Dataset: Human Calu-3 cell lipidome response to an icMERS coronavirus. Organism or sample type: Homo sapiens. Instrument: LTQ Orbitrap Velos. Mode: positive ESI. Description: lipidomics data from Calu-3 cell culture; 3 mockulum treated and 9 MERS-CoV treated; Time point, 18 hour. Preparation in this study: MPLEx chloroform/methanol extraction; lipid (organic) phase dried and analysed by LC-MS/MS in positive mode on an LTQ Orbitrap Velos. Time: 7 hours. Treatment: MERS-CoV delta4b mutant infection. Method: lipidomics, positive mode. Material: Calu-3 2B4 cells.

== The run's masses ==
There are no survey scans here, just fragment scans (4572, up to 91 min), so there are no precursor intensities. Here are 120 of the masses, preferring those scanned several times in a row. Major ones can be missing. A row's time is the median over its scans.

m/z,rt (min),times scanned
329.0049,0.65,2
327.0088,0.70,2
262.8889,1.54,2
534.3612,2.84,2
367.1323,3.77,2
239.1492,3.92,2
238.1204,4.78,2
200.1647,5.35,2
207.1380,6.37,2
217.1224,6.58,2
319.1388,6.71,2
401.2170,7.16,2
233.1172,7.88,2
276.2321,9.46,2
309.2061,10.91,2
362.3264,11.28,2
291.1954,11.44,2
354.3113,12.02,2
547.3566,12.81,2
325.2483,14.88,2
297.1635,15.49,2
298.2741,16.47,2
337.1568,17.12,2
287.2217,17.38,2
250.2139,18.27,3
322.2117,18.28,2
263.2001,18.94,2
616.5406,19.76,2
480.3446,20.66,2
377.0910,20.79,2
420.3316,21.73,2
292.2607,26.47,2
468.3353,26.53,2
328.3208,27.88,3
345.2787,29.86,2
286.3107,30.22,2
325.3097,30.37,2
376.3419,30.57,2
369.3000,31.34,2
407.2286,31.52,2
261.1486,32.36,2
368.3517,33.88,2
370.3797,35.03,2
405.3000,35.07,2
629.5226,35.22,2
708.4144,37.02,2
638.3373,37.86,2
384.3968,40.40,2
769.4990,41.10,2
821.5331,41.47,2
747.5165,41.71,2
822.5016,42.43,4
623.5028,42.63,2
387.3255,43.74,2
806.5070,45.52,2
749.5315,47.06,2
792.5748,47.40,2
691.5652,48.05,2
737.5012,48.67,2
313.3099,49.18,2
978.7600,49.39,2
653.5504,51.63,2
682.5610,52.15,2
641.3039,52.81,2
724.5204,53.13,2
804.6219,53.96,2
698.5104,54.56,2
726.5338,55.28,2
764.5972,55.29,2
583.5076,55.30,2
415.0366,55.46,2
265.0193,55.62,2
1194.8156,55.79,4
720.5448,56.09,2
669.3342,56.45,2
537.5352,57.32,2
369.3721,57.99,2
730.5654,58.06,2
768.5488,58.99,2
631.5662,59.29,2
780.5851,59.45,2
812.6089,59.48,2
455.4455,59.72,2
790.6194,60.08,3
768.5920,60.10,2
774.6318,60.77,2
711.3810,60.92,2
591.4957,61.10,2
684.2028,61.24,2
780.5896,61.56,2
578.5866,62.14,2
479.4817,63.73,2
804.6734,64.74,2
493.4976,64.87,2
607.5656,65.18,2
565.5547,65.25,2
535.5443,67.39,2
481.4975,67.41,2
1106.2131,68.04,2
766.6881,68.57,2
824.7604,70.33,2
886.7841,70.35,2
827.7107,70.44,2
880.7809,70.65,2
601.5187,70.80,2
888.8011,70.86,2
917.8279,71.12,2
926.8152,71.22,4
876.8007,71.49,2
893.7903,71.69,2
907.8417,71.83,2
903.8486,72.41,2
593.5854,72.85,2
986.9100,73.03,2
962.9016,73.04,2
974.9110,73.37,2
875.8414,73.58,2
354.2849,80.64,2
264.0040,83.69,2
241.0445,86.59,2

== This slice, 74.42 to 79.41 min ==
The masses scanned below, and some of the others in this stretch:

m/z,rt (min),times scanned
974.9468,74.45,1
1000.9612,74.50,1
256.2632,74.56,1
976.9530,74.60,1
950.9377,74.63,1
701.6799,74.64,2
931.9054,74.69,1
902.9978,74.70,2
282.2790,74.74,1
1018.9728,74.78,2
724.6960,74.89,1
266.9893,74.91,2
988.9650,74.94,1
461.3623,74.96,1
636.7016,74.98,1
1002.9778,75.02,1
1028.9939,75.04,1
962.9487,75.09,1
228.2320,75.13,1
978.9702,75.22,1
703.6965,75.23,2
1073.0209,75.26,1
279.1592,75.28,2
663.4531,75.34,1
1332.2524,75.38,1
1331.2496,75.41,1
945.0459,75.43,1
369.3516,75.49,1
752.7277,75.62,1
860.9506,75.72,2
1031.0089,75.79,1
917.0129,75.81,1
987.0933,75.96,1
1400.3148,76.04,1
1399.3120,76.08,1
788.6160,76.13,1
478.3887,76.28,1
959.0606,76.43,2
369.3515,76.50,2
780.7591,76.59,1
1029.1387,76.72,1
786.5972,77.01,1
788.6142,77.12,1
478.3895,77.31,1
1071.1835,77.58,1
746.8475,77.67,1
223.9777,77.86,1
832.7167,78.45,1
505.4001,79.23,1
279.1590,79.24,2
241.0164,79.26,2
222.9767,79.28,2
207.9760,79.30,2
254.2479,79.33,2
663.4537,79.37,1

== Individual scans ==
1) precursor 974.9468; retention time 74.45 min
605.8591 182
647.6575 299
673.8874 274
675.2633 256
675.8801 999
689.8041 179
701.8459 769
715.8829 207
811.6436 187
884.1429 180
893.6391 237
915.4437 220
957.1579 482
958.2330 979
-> Ion formula probably C63H124NO5+. This scan alone may not settle the call.

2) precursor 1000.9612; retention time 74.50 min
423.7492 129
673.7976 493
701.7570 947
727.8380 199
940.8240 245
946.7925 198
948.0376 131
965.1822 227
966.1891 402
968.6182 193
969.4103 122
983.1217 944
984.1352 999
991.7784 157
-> Ion formula probably C65H126NO5+. This scan alone may not settle the call.

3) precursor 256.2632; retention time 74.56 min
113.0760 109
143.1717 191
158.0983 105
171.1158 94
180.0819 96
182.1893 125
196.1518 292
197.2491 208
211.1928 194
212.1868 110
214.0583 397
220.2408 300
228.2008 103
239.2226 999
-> Ion formula probably C16H34NO+.

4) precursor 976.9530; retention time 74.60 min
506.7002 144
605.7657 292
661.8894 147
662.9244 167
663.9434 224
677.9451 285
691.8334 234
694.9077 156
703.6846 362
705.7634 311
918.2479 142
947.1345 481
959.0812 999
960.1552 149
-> Ion formula probably C63H124NO5+. What was isolated is the M+2 isotope of that ion.

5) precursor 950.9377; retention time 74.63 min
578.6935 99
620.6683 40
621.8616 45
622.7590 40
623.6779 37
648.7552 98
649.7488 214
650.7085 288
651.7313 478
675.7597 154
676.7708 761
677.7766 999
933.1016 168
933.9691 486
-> Ion formula probably C61H122NO5+. What was isolated is the M+2 isotope of that ion.

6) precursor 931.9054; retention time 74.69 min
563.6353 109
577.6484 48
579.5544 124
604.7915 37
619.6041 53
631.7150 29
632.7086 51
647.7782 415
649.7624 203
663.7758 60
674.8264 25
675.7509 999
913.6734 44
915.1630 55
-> Ion formula probably C61H119O5+. Another ion of the same compound would help confirm this. Some main peaks are unassigned, so the spectrum may be mixed.

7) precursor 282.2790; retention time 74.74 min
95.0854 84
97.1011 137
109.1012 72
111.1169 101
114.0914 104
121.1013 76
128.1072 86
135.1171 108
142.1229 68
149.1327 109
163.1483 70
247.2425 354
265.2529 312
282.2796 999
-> Tentatively the lipid FA 18:1 amide (C18H35NO, [M+H]+). (p = 0.61).
Peak formulas, by exact mass:
  m/z 282.2796 C18H36NO+ precursor
  m/z 265.2529 C18H33O+ (loss of NH3)
  m/z 247.2425 C18H31+ (loss of H2O + NH3)
  m/z 149.1327 C11H17+
  m/z 142.1229 C8H16NO+ (loss of C10H20)
  m/z 135.1171 C10H15+
  m/z 128.1072 C7H14NO+ (loss of C11H22)
  m/z 121.1013 C9H13+
  m/z 114.0914 C6H12NO+ (loss of C12H24)
  m/z 111.1169 C8H15+ (loss of C10H21NO)
  m/z 109.1012 C8H13+ (loss of C10H23NO)
  m/z 97.1011 C7H13+ (loss of C11H23NO)
  m/z 95.0854 C7H11+ (loss of C11H25NO)

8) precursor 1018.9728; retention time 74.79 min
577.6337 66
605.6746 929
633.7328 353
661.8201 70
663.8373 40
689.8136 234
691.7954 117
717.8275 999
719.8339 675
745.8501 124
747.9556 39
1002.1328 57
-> Ion formula probably C65H128NO6+.

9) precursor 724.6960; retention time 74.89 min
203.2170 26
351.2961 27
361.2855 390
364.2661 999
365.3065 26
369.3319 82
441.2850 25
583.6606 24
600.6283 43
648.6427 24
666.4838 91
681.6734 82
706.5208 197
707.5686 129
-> Ion formula probably C49H90NO2+. This scan alone may not settle the call.

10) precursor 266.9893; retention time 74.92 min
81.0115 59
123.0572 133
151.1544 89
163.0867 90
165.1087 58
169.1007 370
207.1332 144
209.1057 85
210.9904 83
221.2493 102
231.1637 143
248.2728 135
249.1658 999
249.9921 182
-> Reads as inorganic or metal-containing ion. This scan alone may not settle the call. (p = 0.78)

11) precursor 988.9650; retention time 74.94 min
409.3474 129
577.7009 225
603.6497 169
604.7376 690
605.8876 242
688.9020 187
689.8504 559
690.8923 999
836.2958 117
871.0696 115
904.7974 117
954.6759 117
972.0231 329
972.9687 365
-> Ion formula probably C64H126NO5+. This scan alone may not settle the call.

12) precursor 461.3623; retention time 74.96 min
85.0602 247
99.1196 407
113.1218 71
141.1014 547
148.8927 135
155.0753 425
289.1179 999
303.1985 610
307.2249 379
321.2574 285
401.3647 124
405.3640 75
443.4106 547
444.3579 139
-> Ion formula probably C29H49O4+. This scan alone may not settle the call. Some main peaks are unassigned, so the spectrum may be mixed.

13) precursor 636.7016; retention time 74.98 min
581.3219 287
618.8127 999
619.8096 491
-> Ion formula probably C43H90NO+.

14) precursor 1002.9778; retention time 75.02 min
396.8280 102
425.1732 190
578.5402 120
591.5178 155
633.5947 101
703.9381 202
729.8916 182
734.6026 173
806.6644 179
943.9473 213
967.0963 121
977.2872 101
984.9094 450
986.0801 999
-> Ion formula probably C65H128NO5+. This scan alone may not settle the call.

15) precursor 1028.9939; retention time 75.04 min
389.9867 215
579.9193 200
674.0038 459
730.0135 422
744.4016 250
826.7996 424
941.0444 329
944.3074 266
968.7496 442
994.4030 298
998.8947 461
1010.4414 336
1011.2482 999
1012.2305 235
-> Ion formula probably C67H130NO5+. This scan alone may not settle the call.

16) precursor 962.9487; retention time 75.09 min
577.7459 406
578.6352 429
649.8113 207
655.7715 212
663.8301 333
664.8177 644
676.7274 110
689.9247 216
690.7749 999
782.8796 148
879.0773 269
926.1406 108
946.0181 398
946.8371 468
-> Ion formula probably C62H124NO5+. This scan alone may not settle the call.

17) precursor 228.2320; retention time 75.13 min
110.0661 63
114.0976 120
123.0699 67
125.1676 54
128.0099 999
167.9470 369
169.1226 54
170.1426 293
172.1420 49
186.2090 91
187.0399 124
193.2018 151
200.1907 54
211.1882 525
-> Ion formula probably C14H30NO+. This scan alone may not settle the call. Some main peaks are unassigned, so the spectrum may be mixed.

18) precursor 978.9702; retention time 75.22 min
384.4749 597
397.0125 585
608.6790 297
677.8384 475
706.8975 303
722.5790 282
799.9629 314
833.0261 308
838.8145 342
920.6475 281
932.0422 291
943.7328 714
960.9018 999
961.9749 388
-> Ion formula probably C63H126NO5+. What was isolated is the M+2 isotope of that ion.

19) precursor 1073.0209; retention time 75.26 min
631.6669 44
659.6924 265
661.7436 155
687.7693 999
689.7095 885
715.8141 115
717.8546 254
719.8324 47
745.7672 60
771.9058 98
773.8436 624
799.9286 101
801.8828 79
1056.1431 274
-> Ion formula probably C69H134NO6+.

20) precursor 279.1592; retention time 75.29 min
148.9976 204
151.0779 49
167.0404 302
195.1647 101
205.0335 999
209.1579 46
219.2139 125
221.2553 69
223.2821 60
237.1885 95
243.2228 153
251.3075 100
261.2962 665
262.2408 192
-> Composition C16H23O4+; not identified further. This scan alone may not settle the call. Some main peaks are unassigned, so the spectrum may be mixed.

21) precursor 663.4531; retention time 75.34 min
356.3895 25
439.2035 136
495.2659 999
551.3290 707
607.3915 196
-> [M+H]+ of C42H63O4P; best candidate, uncertain: Tris(2,4-di-tert-butylphenyl)phosphate, CC(C)(C)c1ccc(OP(=O)(Oc2ccc(C(C)(C)C)cc2C(C)(C)C)Oc2ccc(C(C)(C)C)cc2C(C)(C)C)c(C(C)(C)C)c1. (p = 0.54). Likely class: Organic phosphoric acids and derivatives.
Ranked candidates for C42H63O4P [M+H]+:
  Tris(2,4-di-tert-butylphenyl)phosphate, CC(C)(C)c1ccc(OP(=O)(Oc2ccc(C(C)(C)C)cc2C(C)(C)C)Oc2ccc(C(C)(C)C)cc2C(C)(C)C)c(C(C)(C)C)c1 (0.54)
  tris(3,5-ditert-butylphenyl) phosphate, CC(C)(C)c1cc(OP(=O)(Oc2cc(C(C)(C)C)cc(C(C)(C)C)c2)Oc2cc(C(C)(C)C)cc(C(C)(C)C)c2)cc(C(C)(C)C)c1 (0.04)
  not listed (0.42)
Peak formulas, by exact mass:
  m/z 607.3915 C38H56O4P+ (loss of C4H8)
  m/z 551.3290 C34H48O4P+ (loss of C8H16)
  m/z 495.2659 C30H40O4P+ (loss of C12H24)
  m/z 439.2035 C26H32O4P+

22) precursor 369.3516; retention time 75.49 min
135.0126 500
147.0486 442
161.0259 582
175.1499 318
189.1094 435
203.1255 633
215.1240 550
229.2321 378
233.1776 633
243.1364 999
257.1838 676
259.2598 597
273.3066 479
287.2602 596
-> Composition C27H45+; not identified further. This scan alone may not settle the call. Some main peaks are unassigned, so the spectrum may be mixed.

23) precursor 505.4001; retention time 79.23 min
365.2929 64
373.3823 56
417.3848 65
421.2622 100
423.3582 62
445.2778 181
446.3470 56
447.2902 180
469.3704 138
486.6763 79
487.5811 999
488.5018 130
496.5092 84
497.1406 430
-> Ion formula probably C30H53N2O4+. This scan alone may not settle the call. Some main peaks are unassigned, so the spectrum may be mixed.

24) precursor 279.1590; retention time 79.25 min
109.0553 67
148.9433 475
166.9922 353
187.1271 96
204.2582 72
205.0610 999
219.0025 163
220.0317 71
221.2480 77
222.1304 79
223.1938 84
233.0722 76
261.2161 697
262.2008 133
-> Composition C16H23O4+; not identified further. This scan alone may not settle the call. Some main peaks are unassigned, so the spectrum may be mixed.

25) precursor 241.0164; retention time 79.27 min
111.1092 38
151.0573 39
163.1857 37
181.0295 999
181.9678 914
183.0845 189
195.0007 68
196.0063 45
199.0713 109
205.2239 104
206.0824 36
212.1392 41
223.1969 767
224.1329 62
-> Reads as inorganic or metal-containing ion. This scan alone may not settle the call. (p = 0.73)

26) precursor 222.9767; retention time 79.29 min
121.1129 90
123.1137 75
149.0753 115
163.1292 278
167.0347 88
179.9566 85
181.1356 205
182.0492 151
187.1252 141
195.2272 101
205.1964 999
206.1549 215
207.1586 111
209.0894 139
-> Reads as inorganic or metal-containing ion. This scan alone may not settle the call. (p = 0.78)

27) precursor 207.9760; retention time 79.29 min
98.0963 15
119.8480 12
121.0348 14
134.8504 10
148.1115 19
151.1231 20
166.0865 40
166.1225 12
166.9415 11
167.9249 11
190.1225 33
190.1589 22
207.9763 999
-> No formula scored well. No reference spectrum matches.

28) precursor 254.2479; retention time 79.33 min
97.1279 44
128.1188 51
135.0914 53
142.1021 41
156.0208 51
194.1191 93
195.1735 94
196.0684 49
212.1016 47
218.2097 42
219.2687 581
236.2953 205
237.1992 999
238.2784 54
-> Composition C16H32NO+; not identified further. This scan alone may not settle the call. Some main peaks are unassigned, so the spectrum may be mixed.

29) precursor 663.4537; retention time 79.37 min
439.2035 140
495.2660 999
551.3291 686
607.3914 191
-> [M+H]+ of C42H63O4P; best candidate, uncertain: Tris(2,4-di-tert-butylphenyl)phosphate, CC(C)(C)c1ccc(OP(=O)(Oc2ccc(C(C)(C)C)cc2C(C)(C)C)Oc2ccc(C(C)(C)C)cc2C(C)(C)C)c(C(C)(C)C)c1. (p = 0.54).
Ranked candidates for C42H63O4P [M+H]+:
  Tris(2,4-di-tert-butylphenyl)phosphate, CC(C)(C)c1ccc(OP(=O)(Oc2ccc(C(C)(C)C)cc2C(C)(C)C)Oc2ccc(C(C)(C)C)cc2C(C)(C)C)c(C(C)(C)C)c1 (0.54)
  tris(3,5-ditert-butylphenyl) phosphate, CC(C)(C)c1cc(OP(=O)(Oc2cc(C(C)(C)C)cc(C(C)(C)C)c2)Oc2cc(C(C)(C)C)cc(C(C)(C)C)c2)cc(C(C)(C)C)c1 (0.04)
  not listed (0.42)
Peak formulas, by exact mass:
  m/z 607.3914 C38H56O4P+ (loss of C4H8)
  m/z 551.3291 C34H48O4P+ (loss of C8H16)
  m/z 495.2660 C30H40O4P+ (loss of C12H24)
  m/z 439.2035 C26H32O4P+

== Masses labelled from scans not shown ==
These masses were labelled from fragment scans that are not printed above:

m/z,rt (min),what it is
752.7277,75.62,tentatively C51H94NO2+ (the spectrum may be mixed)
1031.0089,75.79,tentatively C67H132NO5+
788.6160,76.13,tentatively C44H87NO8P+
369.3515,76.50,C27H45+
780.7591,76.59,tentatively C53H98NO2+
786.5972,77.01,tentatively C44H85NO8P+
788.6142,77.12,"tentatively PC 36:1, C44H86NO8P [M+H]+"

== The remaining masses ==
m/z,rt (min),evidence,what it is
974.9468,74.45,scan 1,tentatively C63H124NO5+
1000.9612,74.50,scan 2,tentatively C65H126NO5+
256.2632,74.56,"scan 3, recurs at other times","tentatively C16H34NO+ (perhaps background, or a peak's tail)"
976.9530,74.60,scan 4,perhaps an isotope peak of C63H124NO5+
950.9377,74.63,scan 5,perhaps an isotope peak of C61H122NO5+
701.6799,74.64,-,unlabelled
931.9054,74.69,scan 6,tentatively C61H119O5+ (the spectrum may be mixed)
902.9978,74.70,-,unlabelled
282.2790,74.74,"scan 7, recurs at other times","tentatively FA 18:1 amide, C18H35NO [M+H]+, usually a lab contaminant (perhaps background, or a peak's tail)"
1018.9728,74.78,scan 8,tentatively C65H128NO6+
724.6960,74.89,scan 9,tentatively C49H90NO2+
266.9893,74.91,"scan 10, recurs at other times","probably an inorganic or metal-containing ion (perhaps background, or a peak's tail)"
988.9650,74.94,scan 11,tentatively C64H126NO5+
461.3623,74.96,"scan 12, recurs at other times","tentatively C29H49O4+ (the spectrum may be mixed) (perhaps background, or a peak's tail)"
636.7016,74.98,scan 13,tentatively C43H90NO+
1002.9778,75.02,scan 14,tentatively C65H128NO5+
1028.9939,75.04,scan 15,tentatively C67H130NO5+
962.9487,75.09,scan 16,tentatively C62H124NO5+
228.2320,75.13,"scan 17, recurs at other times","tentatively C14H30NO+ (the spectrum may be mixed) (perhaps background, or a peak's tail)"
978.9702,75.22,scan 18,perhaps an isotope peak of C63H126NO5+
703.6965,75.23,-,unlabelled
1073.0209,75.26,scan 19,tentatively C69H134NO6+
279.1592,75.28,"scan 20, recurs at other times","probably C16H23O4+ (the spectrum may be mixed) (perhaps background, or a peak's tail)"
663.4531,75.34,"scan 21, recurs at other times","tentatively Tris(2,4-di-tert-butylphenyl)phosphate, C42H63O4P [M+H]+, usually a lab contaminant (perhaps background, or a peak's tail)"
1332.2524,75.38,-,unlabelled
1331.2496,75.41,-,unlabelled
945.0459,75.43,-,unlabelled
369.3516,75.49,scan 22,probably C27H45+ (the spectrum may be mixed)
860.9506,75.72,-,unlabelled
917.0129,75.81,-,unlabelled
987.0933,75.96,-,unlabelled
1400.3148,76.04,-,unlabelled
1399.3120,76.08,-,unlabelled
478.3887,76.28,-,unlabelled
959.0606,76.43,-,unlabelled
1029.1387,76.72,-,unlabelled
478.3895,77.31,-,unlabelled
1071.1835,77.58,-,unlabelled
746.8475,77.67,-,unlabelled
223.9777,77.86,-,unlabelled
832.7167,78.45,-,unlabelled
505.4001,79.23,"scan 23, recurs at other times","tentatively C30H53N2O4+ (the spectrum may be mixed) (perhaps background, or a peak's tail)"
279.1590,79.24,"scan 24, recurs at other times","probably C16H23O4+ (the spectrum may be mixed) (perhaps background, or a peak's tail)"
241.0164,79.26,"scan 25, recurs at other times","probably an inorganic or metal-containing ion (perhaps background, or a peak's tail)"
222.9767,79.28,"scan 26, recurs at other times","probably an inorganic or metal-containing ion (perhaps background, or a peak's tail)"
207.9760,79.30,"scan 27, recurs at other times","unlabelled (perhaps background, or a peak's tail)"
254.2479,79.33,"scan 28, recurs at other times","probably C16H32NO+ (the spectrum may be mixed) (perhaps background, or a peak's tail)"
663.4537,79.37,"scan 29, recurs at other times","tentatively Tris(2,4-di-tert-butylphenyl)phosphate, C42H63O4P [M+H]+, usually a lab contaminant (perhaps background, or a peak's tail)"